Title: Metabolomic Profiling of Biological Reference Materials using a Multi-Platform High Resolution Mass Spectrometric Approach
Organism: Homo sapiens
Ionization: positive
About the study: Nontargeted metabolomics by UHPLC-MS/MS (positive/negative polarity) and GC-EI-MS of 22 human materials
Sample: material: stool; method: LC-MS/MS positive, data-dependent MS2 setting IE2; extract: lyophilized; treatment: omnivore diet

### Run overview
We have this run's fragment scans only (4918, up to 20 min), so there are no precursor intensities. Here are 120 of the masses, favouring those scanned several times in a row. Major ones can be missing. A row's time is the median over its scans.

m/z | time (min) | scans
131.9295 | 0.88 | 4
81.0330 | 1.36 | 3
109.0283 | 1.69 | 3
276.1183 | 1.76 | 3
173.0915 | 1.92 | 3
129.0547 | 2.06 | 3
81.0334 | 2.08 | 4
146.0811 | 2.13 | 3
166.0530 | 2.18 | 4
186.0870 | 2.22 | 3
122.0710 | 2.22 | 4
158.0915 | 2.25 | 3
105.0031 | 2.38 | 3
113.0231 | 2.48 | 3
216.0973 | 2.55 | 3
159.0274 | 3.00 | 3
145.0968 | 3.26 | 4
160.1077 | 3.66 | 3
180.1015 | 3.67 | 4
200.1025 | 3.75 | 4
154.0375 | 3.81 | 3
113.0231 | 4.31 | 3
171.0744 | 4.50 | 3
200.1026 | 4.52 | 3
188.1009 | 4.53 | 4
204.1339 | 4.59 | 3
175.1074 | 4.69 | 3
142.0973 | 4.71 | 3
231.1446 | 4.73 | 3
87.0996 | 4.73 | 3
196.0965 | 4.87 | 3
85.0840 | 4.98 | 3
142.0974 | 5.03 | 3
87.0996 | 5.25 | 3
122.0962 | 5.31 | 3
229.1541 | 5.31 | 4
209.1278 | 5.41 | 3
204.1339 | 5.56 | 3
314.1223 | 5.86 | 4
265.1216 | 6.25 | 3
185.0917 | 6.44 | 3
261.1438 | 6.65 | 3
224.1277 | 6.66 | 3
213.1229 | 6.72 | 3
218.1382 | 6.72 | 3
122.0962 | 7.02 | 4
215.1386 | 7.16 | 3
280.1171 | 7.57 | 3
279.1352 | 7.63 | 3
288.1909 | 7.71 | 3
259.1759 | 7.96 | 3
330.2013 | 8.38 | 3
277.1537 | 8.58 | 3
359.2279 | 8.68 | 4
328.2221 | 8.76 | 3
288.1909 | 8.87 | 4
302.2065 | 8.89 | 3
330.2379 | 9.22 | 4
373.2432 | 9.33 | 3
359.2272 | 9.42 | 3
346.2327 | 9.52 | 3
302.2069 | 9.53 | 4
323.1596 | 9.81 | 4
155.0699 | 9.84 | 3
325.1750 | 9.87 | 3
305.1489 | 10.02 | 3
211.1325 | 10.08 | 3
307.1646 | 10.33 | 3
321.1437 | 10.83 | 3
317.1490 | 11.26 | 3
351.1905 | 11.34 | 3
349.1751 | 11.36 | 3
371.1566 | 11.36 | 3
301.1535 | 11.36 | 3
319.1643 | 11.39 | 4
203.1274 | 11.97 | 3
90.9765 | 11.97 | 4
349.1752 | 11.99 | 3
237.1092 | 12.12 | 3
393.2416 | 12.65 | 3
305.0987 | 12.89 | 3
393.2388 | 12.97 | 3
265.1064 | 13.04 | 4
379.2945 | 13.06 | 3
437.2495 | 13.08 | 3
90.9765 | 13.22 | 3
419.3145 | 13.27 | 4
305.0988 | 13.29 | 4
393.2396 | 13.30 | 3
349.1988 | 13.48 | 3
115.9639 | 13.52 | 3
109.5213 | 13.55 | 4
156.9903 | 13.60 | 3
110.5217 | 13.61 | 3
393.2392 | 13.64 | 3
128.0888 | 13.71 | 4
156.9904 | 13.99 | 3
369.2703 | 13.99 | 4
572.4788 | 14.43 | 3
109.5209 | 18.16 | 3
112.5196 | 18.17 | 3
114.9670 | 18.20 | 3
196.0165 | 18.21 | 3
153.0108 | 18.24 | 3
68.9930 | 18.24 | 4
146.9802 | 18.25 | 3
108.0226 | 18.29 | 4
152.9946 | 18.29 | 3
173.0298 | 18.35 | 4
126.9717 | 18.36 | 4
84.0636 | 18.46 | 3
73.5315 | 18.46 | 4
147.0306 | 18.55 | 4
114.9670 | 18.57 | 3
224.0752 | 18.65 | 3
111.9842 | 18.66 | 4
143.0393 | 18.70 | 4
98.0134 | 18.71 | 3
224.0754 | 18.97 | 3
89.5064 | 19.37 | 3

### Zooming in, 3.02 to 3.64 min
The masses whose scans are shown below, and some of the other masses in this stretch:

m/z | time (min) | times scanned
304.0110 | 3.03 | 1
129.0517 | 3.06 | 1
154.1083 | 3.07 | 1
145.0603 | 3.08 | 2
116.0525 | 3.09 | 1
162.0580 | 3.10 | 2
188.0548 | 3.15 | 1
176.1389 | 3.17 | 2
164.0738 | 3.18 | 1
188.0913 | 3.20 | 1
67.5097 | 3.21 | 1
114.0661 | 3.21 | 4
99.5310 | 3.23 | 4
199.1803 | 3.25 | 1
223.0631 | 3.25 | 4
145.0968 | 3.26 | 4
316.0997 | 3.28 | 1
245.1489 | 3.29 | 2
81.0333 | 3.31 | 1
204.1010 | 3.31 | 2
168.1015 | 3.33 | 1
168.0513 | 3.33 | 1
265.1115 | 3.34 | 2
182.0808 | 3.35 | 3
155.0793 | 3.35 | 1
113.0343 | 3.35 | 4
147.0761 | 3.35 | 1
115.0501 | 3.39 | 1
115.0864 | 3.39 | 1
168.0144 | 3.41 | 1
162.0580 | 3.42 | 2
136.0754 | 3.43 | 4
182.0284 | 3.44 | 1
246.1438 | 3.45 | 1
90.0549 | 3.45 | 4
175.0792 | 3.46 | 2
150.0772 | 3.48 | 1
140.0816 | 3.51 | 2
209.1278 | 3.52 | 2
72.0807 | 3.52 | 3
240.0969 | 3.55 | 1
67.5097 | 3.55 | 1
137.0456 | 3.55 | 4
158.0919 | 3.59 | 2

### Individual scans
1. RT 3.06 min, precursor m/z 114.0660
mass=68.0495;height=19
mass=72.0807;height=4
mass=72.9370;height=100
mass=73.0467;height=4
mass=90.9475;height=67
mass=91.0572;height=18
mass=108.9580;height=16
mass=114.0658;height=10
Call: Composition C4H8N3O+; not identified further. A better scan would help confirm this. Much of the strong signal is not assigned to this ion.

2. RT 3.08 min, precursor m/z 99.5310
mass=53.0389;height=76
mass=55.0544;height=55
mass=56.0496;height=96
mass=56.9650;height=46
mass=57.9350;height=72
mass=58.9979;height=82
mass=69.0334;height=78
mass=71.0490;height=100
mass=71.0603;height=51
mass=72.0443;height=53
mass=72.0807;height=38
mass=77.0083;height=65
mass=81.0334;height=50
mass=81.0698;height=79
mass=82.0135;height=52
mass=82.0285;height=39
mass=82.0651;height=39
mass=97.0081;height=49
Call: Not annotated.

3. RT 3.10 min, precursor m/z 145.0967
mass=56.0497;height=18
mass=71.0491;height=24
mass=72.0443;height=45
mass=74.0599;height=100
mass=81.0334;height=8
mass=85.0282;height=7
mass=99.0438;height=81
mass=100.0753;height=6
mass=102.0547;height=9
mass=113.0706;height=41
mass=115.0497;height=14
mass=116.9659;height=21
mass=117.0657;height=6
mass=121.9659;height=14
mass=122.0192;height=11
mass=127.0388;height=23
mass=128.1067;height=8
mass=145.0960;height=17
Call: Composition C6H13N2O2+; not identified further. Estimated probability 0.99.
Fragment ions: 145.0960 C6H13N2O2+ precursor; 117.0657 C4H9N2O2+; 115.0497 C4H7N2O2+; 113.0706 C5H9N2O+; 102.0547 C4H8NO2+; 100.0753 C5H10NO+; 99.0438 C5H7O2+; 85.0282 C4H5O2+; 81.0334 C5H5O+; 74.0599 C3H8NO+; 72.0443 C3H6NO+; 71.0491 C4H7O+; 56.0497 C3H6N+

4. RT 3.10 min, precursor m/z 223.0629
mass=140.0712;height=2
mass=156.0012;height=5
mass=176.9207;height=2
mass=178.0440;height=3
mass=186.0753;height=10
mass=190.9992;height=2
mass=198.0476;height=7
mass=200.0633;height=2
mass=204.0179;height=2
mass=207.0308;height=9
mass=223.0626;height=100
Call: Reads as magnesium adduct ion (MgC10H15O2S+). Estimated probability 0.54.

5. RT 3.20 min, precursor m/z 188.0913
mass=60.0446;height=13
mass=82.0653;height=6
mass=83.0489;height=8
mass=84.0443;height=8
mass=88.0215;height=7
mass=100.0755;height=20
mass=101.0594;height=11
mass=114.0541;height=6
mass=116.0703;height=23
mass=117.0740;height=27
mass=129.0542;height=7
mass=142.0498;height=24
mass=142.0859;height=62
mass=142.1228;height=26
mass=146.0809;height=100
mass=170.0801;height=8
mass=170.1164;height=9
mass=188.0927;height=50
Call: Likely formula C8H13NO4 ([M+H]+, ion C8H14NO4+). Estimated probability 0.89.
Fragment ions: 188.0927 C8H14NO4+ precursor; 170.0801 C8H12NO3+; 146.0809 C6H12NO3+; 142.0859 C7H12NO2+; 142.0498 C6H8NO3+; 129.0542 C6H9O3+; 116.0703 C5H10NO2+; 114.0541 C5H8NO2+; 101.0594 C5H9O2+; 100.0755 C5H10NO+; 84.0443 C4H6NO+; 83.0489 C5H7O+; 82.0653 C5H8N+; 60.0446 C2H6NO+
Structure candidates for C8H13NO4 [M+H]+, most likely first: 5-(acetamidomethyl)oxolane-2-carboxylic acid, CC(=O)NCC1CCC(C(=O)O)O1 8%; 6-acetamido-2-oxohexanoic acid, CC(=O)NCCCCC(=O)C(=O)O 4%; not listed 88%

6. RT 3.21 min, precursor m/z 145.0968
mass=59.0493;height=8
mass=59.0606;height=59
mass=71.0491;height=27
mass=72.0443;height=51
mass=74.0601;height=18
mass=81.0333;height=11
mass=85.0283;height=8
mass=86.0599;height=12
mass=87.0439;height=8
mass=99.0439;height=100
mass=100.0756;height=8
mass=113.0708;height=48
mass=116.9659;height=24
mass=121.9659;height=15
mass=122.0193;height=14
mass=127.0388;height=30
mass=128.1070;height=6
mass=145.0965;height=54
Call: Composition C6H13N2O2+; not identified further. Estimated probability 0.99.
Fragment ions: 145.0965 C6H13N2O2+ precursor; 113.0708 C5H9N2O+; 100.0756 C5H10NO+; 99.0439 C5H7O2+; 87.0439 C4H7O2+; 86.0599 C4H8NO+; 85.0283 C4H5O2+; 81.0333 C5H5O+; 74.0601 C3H8NO+; 72.0443 C3H6NO+; 71.0491 C4H7O+; 59.0606 C2H7N2+; 59.0493 C3H7O+

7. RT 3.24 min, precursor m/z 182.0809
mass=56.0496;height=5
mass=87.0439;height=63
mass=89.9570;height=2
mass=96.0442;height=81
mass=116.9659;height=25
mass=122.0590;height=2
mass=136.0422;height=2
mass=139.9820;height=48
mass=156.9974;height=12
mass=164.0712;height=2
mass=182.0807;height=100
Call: Likely formula C9H11NO3 ([M+H]+, ion C9H12NO3+). A better scan would help confirm this. Estimated probability 0.84.
Fragment ions: 182.0807 C9H12NO3+ precursor; 96.0442 C5H6NO+; 87.0439 C4H7O2+; 56.0496 C3H6N+

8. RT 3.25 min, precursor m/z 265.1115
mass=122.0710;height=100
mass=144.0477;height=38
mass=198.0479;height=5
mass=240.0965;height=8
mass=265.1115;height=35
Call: Composition C12H17N4OS+; not identified further. Estimated probability 0.92.
Fragment ions: 265.1115 C12H17N4OS+ precursor; 144.0477 C6H10NOS+; 122.0710 C6H8N3+

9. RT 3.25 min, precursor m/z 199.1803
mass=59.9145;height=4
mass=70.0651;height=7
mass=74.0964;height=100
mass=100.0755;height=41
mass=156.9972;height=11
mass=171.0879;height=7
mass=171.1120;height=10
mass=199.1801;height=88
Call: Likely formula C11H22N2O ([M+H]+, ion C11H23N2O+). Estimated probability 0.98. Class: Organic carbonic acids and derivatives.
Fragment ions: 199.1801 C11H23N2O+ precursor; 100.0755 C5H10NO+; 74.0964 C4H12N+; 70.0651 C4H8N+
Structure candidates for C11H22N2O [M+H]+, most likely first: 3-cyclohexyl-1,1-diethylurea, CCN(CC)C(=O)NC1CCCCC1 20%; 3-(cyclopentylmethyl)-1,1-diethylurea, CCN(CC)C(=O)NCC1CCCC1 4%; not listed 76%

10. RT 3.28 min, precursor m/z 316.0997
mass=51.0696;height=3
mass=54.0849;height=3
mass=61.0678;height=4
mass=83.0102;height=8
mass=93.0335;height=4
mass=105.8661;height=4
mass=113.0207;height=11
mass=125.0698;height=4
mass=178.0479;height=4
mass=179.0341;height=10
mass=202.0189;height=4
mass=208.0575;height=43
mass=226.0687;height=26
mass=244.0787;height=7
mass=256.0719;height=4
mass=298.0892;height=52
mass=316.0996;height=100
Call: Tentatively N-Acetylmuramic Acid, CC(=O)NC1C(O)OC(CO)C(O)C1OC(C)C(=O)O (C11H19NO8, [M+Na]+). Estimated probability 0.56.
Fragment ions: 316.0996 C11H19NNaO8+ precursor; 298.0892 C11H17NNaO7+; 244.0787 C8H15NNaO6+; 226.0687 C8H13NNaO5+; 208.0575 C8H11NNaO4+; 179.0341 C9H7O4+; 178.0479 C7H9NNaO3+; 113.0207 C3H6NaO3+; 93.0335 C6H5O+; 83.0102 C2H4NaO2+
Structure candidates for C11H19NO8 [M+Na]+, most likely first: N-Acetylmuramic Acid, CC(=O)NC1C(O)OC(CO)C(O)C1OC(C)C(=O)O 71%; 2-Acetamido-4-O-(1-carboxyethyl)-2-deoxyglucose, CC(=O)NC1C(O)OC(CO)C(OC(C)C(=O)O)C1O 5%; CC(=O)NC(C=O)C(OCCC(=O)O)C(O)C(O)CO 3%; not listed 21%

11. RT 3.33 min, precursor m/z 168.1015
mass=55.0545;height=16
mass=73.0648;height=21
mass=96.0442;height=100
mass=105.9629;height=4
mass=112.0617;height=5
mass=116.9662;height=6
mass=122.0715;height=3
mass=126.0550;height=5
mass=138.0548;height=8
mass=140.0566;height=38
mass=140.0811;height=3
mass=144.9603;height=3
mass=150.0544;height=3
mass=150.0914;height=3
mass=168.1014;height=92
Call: Likely formula C9H13NO2 ([M+H]+, ion C9H14NO2+). Estimated probability 0.98.
Fragment ions: 168.1014 C9H14NO2+ precursor; 138.0548 C7H8NO2+; 126.0550 C6H8NO2+; 96.0442 C5H6NO+; 73.0648 C4H9O+; 55.0545 C4H7+
Structure candidates for C9H13NO2 [M+H]+, most likely first: CC1C(O)CC2C=CNC(=O)C21 8%; CCC(O)COc1ccccn1 (in silico) 3%; not listed 89%

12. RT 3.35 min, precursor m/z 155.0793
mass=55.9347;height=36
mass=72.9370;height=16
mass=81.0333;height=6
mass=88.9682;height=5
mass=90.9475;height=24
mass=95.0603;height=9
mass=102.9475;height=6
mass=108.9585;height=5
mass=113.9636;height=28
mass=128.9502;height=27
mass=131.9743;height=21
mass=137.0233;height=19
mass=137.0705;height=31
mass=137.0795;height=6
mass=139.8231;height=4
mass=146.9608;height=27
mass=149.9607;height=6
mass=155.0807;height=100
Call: Small ions: 137.0705 C7H9N2O+.

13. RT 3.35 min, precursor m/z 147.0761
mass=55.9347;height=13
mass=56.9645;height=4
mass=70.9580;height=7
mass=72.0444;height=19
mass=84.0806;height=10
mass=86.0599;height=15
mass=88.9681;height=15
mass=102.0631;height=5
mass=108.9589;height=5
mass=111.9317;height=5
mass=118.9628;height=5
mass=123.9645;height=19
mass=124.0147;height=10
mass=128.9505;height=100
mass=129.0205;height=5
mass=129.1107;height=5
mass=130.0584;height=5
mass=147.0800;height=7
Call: Composition C5H11N2O3+; not identified further. A better scan would help confirm this.

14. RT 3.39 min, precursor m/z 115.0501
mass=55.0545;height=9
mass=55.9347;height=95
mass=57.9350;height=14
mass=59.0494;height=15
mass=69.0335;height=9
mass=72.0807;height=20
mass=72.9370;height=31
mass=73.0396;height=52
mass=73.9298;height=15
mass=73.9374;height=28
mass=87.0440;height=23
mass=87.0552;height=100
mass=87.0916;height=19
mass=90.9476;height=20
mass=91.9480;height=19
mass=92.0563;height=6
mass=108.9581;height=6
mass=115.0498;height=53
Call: Likely formula C4H6N2O2 ([M+H]+, ion C4H7N2O2+).

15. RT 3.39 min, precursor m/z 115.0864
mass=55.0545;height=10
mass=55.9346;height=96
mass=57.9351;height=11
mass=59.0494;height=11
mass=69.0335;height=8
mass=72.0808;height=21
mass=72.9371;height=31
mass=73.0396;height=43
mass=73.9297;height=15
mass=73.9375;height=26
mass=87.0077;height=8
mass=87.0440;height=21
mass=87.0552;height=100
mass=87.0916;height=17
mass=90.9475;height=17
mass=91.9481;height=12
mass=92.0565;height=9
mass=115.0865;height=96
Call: Likely formula C5H10N2O ([M+H]+, ion C5H11N2O+).

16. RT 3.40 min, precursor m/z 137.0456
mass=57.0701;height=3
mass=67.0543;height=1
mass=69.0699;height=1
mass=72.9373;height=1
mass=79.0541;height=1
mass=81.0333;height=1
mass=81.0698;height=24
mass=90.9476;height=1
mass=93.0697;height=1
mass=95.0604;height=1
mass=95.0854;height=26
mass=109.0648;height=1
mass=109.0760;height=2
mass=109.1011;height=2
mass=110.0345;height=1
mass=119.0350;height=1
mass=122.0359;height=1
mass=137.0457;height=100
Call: Likely formula C5H4N4O ([M+H]+, ion C5H5N4O+).

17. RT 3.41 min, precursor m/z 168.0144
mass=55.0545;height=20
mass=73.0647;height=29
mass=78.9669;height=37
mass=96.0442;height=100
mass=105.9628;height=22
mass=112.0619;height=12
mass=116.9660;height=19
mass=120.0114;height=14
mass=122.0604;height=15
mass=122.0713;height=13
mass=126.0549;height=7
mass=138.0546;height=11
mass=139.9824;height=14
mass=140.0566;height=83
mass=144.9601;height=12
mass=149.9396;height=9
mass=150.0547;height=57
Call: Best ion formula, uncertain: C4H10NO2S2+. The call may need more than this one scan.

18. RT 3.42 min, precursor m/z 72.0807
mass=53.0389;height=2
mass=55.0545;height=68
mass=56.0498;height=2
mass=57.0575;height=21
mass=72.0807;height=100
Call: Composition C4H10N+; not identified further. Estimated probability 1.00.
Fragment ions: 72.0807 C4H10N+ precursor; 55.0545 C4H7+

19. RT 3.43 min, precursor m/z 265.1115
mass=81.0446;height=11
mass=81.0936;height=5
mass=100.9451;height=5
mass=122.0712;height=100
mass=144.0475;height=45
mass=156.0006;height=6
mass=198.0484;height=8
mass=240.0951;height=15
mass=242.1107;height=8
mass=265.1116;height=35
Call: Composition C12H17N4OS+; not identified further. Estimated probability 1.00. Class: Diazines.
Fragment ions: 265.1116 C12H17N4OS+ precursor; 144.0475 C6H10NOS+; 122.0712 C6H8N3+; 81.0446 C4H5N2+

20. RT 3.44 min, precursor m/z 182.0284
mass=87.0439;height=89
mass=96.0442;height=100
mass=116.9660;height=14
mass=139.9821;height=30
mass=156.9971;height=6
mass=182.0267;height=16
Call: Reads as inorganic or metal-containing ion. A better scan would help confirm this. Estimated probability 0.74.

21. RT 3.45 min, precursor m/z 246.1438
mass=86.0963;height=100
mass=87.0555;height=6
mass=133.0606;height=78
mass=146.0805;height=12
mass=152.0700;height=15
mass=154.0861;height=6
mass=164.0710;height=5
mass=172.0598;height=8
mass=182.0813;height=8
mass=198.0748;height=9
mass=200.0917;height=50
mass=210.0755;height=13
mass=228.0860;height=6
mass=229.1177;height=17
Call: Likely formula C10H19N3O4 ([M+H]+, ion C10H20N3O4+). Estimated probability 0.94. Class: Carboxylic acids and derivatives.
Fragment ions: 229.1177 C10H17N2O4+; 200.0917 C9H14NO4+; 182.0813 C9H12NO3+; 172.0598 C7H10NO4+; 164.0710 C9H10NO2+; 154.0861 C8H12NO2+; 152.0700 C8H10NO2+; 146.0805 C6H12NO3+; 133.0606 C4H9N2O3+; 87.0555 C3H7N2O+; 86.0963 C5H12N+
Structure candidates for C10H19N3O4 [M+H]+, most likely first: leucylasparagine, CC(C)CC(N)C(=O)NC(CC(N)=O)C(=O)O 9%; Ile-Asn, CCC(C)C(N)C(=O)NC(CC(N)=O)C(=O)O 4%; not listed 87%

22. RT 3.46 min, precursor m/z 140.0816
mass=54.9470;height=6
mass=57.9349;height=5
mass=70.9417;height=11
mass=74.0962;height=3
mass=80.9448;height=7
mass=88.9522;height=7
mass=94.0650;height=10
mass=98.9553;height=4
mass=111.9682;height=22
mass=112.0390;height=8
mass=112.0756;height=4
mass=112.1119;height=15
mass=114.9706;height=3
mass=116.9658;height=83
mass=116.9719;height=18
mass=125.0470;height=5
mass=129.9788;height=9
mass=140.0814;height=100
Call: Composition C6H10N3O+; not identified further. This ion alone may not settle the call.

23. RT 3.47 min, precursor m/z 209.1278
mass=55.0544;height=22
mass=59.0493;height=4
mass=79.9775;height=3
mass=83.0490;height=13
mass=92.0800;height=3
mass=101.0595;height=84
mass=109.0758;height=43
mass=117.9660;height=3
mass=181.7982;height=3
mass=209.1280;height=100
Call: Best ion formula, uncertain: C11H17N2O2+. Estimated probability 0.82.
Fragment ions: 209.1280 C11H17N2O2+ precursor; 109.0758 C6H9N2+; 101.0595 C5H9O2+; 83.0490 C5H7O+; 59.0493 C3H7O+; 55.0544 C4H7+

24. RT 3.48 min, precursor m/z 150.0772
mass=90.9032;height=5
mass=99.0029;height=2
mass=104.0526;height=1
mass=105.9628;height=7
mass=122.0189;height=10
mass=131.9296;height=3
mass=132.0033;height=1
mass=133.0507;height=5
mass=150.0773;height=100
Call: Mass differences fit NH3 to 133.0507. Small ions: 133.0507 C6H5N4+.

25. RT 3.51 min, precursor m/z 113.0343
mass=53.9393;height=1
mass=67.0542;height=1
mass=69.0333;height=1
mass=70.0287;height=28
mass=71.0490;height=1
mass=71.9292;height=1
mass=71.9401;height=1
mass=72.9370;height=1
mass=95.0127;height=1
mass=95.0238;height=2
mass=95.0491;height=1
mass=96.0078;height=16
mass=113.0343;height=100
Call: [M+H]+ of Uracil (C4H4N2O2); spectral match. O=c1cc[nH]c(=O)[nH]1.
Fragment ions: 113.0343 C4H5N2O2+ precursor; 96.0078 C4H2NO2+; 95.0238 C4H3N2O+; 70.0287 C3H4NO+

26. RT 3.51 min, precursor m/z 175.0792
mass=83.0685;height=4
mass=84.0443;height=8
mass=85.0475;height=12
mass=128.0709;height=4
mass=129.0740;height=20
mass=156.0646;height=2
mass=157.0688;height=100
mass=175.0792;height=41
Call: Composition C7H12NO4+; not identified further. What was isolated is the M+1 isotope of that ion.

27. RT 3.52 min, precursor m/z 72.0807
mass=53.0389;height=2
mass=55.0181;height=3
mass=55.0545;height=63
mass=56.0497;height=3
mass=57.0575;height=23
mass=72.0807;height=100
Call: Likely formula C4H9N ([M+H]+, ion C4H10N+). Estimated probability 0.91.
Fragment ions: 72.0807 C4H10N+ precursor; 56.0497 C3H6N+; 55.0545 C4H7+
Structure candidates, most likely first: Pyrrolidine, C1CCNC1 as [M+H]+ 19%; 1-amino-2-methylpropan-2-ol, CC(C)(O)CN as [M+H-H2O]+ 5%; not listed 76%

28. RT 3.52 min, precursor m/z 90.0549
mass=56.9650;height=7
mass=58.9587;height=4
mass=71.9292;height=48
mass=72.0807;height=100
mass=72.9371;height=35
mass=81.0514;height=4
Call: Best ion formula, uncertain: C3H8NO2+. Much of the strong signal is not assigned to this ion.

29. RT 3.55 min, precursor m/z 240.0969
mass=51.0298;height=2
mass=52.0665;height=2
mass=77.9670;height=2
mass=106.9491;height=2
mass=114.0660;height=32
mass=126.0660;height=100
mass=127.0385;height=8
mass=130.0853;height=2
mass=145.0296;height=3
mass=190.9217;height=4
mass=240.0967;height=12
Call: Composition C10H14N3O4+; not identified further. Estimated probability 0.99.
Fragment ions: 240.0967 C10H14N3O4+ precursor; 127.0385 C6H7O3+; 126.0660 C5H8N3O+; 114.0660 C4H8N3O+
Structure candidates for C10H15N3O5 [M+H-H2O]+, most likely first: 5-Methylcytidine, Cc1cn(C2OC(CO)C(O)C2O)c(=O)nc1N 13%; not listed 87%

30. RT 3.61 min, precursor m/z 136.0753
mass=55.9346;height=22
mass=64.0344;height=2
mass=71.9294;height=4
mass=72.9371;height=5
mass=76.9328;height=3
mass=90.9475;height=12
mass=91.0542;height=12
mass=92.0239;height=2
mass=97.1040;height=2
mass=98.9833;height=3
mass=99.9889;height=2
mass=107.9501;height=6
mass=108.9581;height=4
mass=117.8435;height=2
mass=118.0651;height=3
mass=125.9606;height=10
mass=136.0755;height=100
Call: Best ion formula, uncertain: C8H10NO+.

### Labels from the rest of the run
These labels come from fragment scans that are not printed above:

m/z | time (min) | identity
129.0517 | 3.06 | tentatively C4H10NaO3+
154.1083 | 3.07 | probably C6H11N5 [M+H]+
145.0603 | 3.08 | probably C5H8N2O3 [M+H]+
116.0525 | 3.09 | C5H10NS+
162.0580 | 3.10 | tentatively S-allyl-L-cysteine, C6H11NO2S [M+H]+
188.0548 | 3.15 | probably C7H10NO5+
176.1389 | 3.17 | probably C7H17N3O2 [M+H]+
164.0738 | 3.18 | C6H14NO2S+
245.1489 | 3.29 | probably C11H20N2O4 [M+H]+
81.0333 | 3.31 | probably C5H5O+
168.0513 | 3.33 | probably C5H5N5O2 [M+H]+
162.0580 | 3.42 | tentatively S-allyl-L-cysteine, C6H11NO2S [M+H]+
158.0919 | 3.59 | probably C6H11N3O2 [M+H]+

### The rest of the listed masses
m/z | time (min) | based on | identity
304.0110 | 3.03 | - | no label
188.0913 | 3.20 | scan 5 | probably C8H13NO4 [M+H]+
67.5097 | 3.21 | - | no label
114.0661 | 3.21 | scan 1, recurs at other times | probably C4H8N3O+ (the spectrum may be mixed) (perhaps background, or a peak's tail)
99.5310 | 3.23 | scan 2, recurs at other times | no label (perhaps background, or a peak's tail)
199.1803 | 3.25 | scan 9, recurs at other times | probably C11H22N2O [M+H]+ (perhaps background, or a peak's tail)
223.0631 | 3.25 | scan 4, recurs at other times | probably a magnesium adduct ion (perhaps background, or a peak's tail)
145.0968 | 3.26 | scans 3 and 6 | C6H13N2O2+
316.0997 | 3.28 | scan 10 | tentatively N-Acetylmuramic Acid, C11H19NO8 [M+Na]+
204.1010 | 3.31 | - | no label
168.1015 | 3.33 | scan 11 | probably C9H13NO2 [M+H]+
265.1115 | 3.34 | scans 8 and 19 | C12H17N4OS+
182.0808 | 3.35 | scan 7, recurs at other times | probably C9H11NO3 [M+H]+ (perhaps background, or a peak's tail)
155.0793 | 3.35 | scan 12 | no label
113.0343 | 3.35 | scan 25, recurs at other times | putatively Uracil, C4H4N2O2 [M+H]+ (perhaps background, or a peak's tail)
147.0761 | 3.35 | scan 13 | probably C5H11N2O3+
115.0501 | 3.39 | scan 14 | probably C4H6N2O2 [M+H]+
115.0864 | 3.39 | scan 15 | probably C5H10N2O [M+H]+
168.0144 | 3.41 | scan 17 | tentatively C4H10NO2S2+
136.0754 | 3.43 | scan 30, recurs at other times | tentatively C8H10NO+ (perhaps background, or a peak's tail)
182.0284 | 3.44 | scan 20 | probably an inorganic or metal-containing ion
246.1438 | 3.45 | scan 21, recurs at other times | probably C10H19N3O4 [M+H]+ (perhaps background, or a peak's tail)
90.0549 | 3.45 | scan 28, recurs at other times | tentatively C3H8NO2+ (the spectrum may be mixed) (perhaps background, or a peak's tail)
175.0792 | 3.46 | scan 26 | perhaps an isotope peak of C7H12NO4+
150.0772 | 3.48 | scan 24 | no label
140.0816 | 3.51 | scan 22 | probably C6H10N3O+
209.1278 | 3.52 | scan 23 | tentatively C11H17N2O2+
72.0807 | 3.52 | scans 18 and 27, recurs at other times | probably C4H9N [M+H]+ (perhaps background, or a peak's tail)
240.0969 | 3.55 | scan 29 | C10H14N3O4+
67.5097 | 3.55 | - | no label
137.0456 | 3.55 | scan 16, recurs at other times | probably C5H4N4O [M+H]+ (perhaps background, or a peak's tail)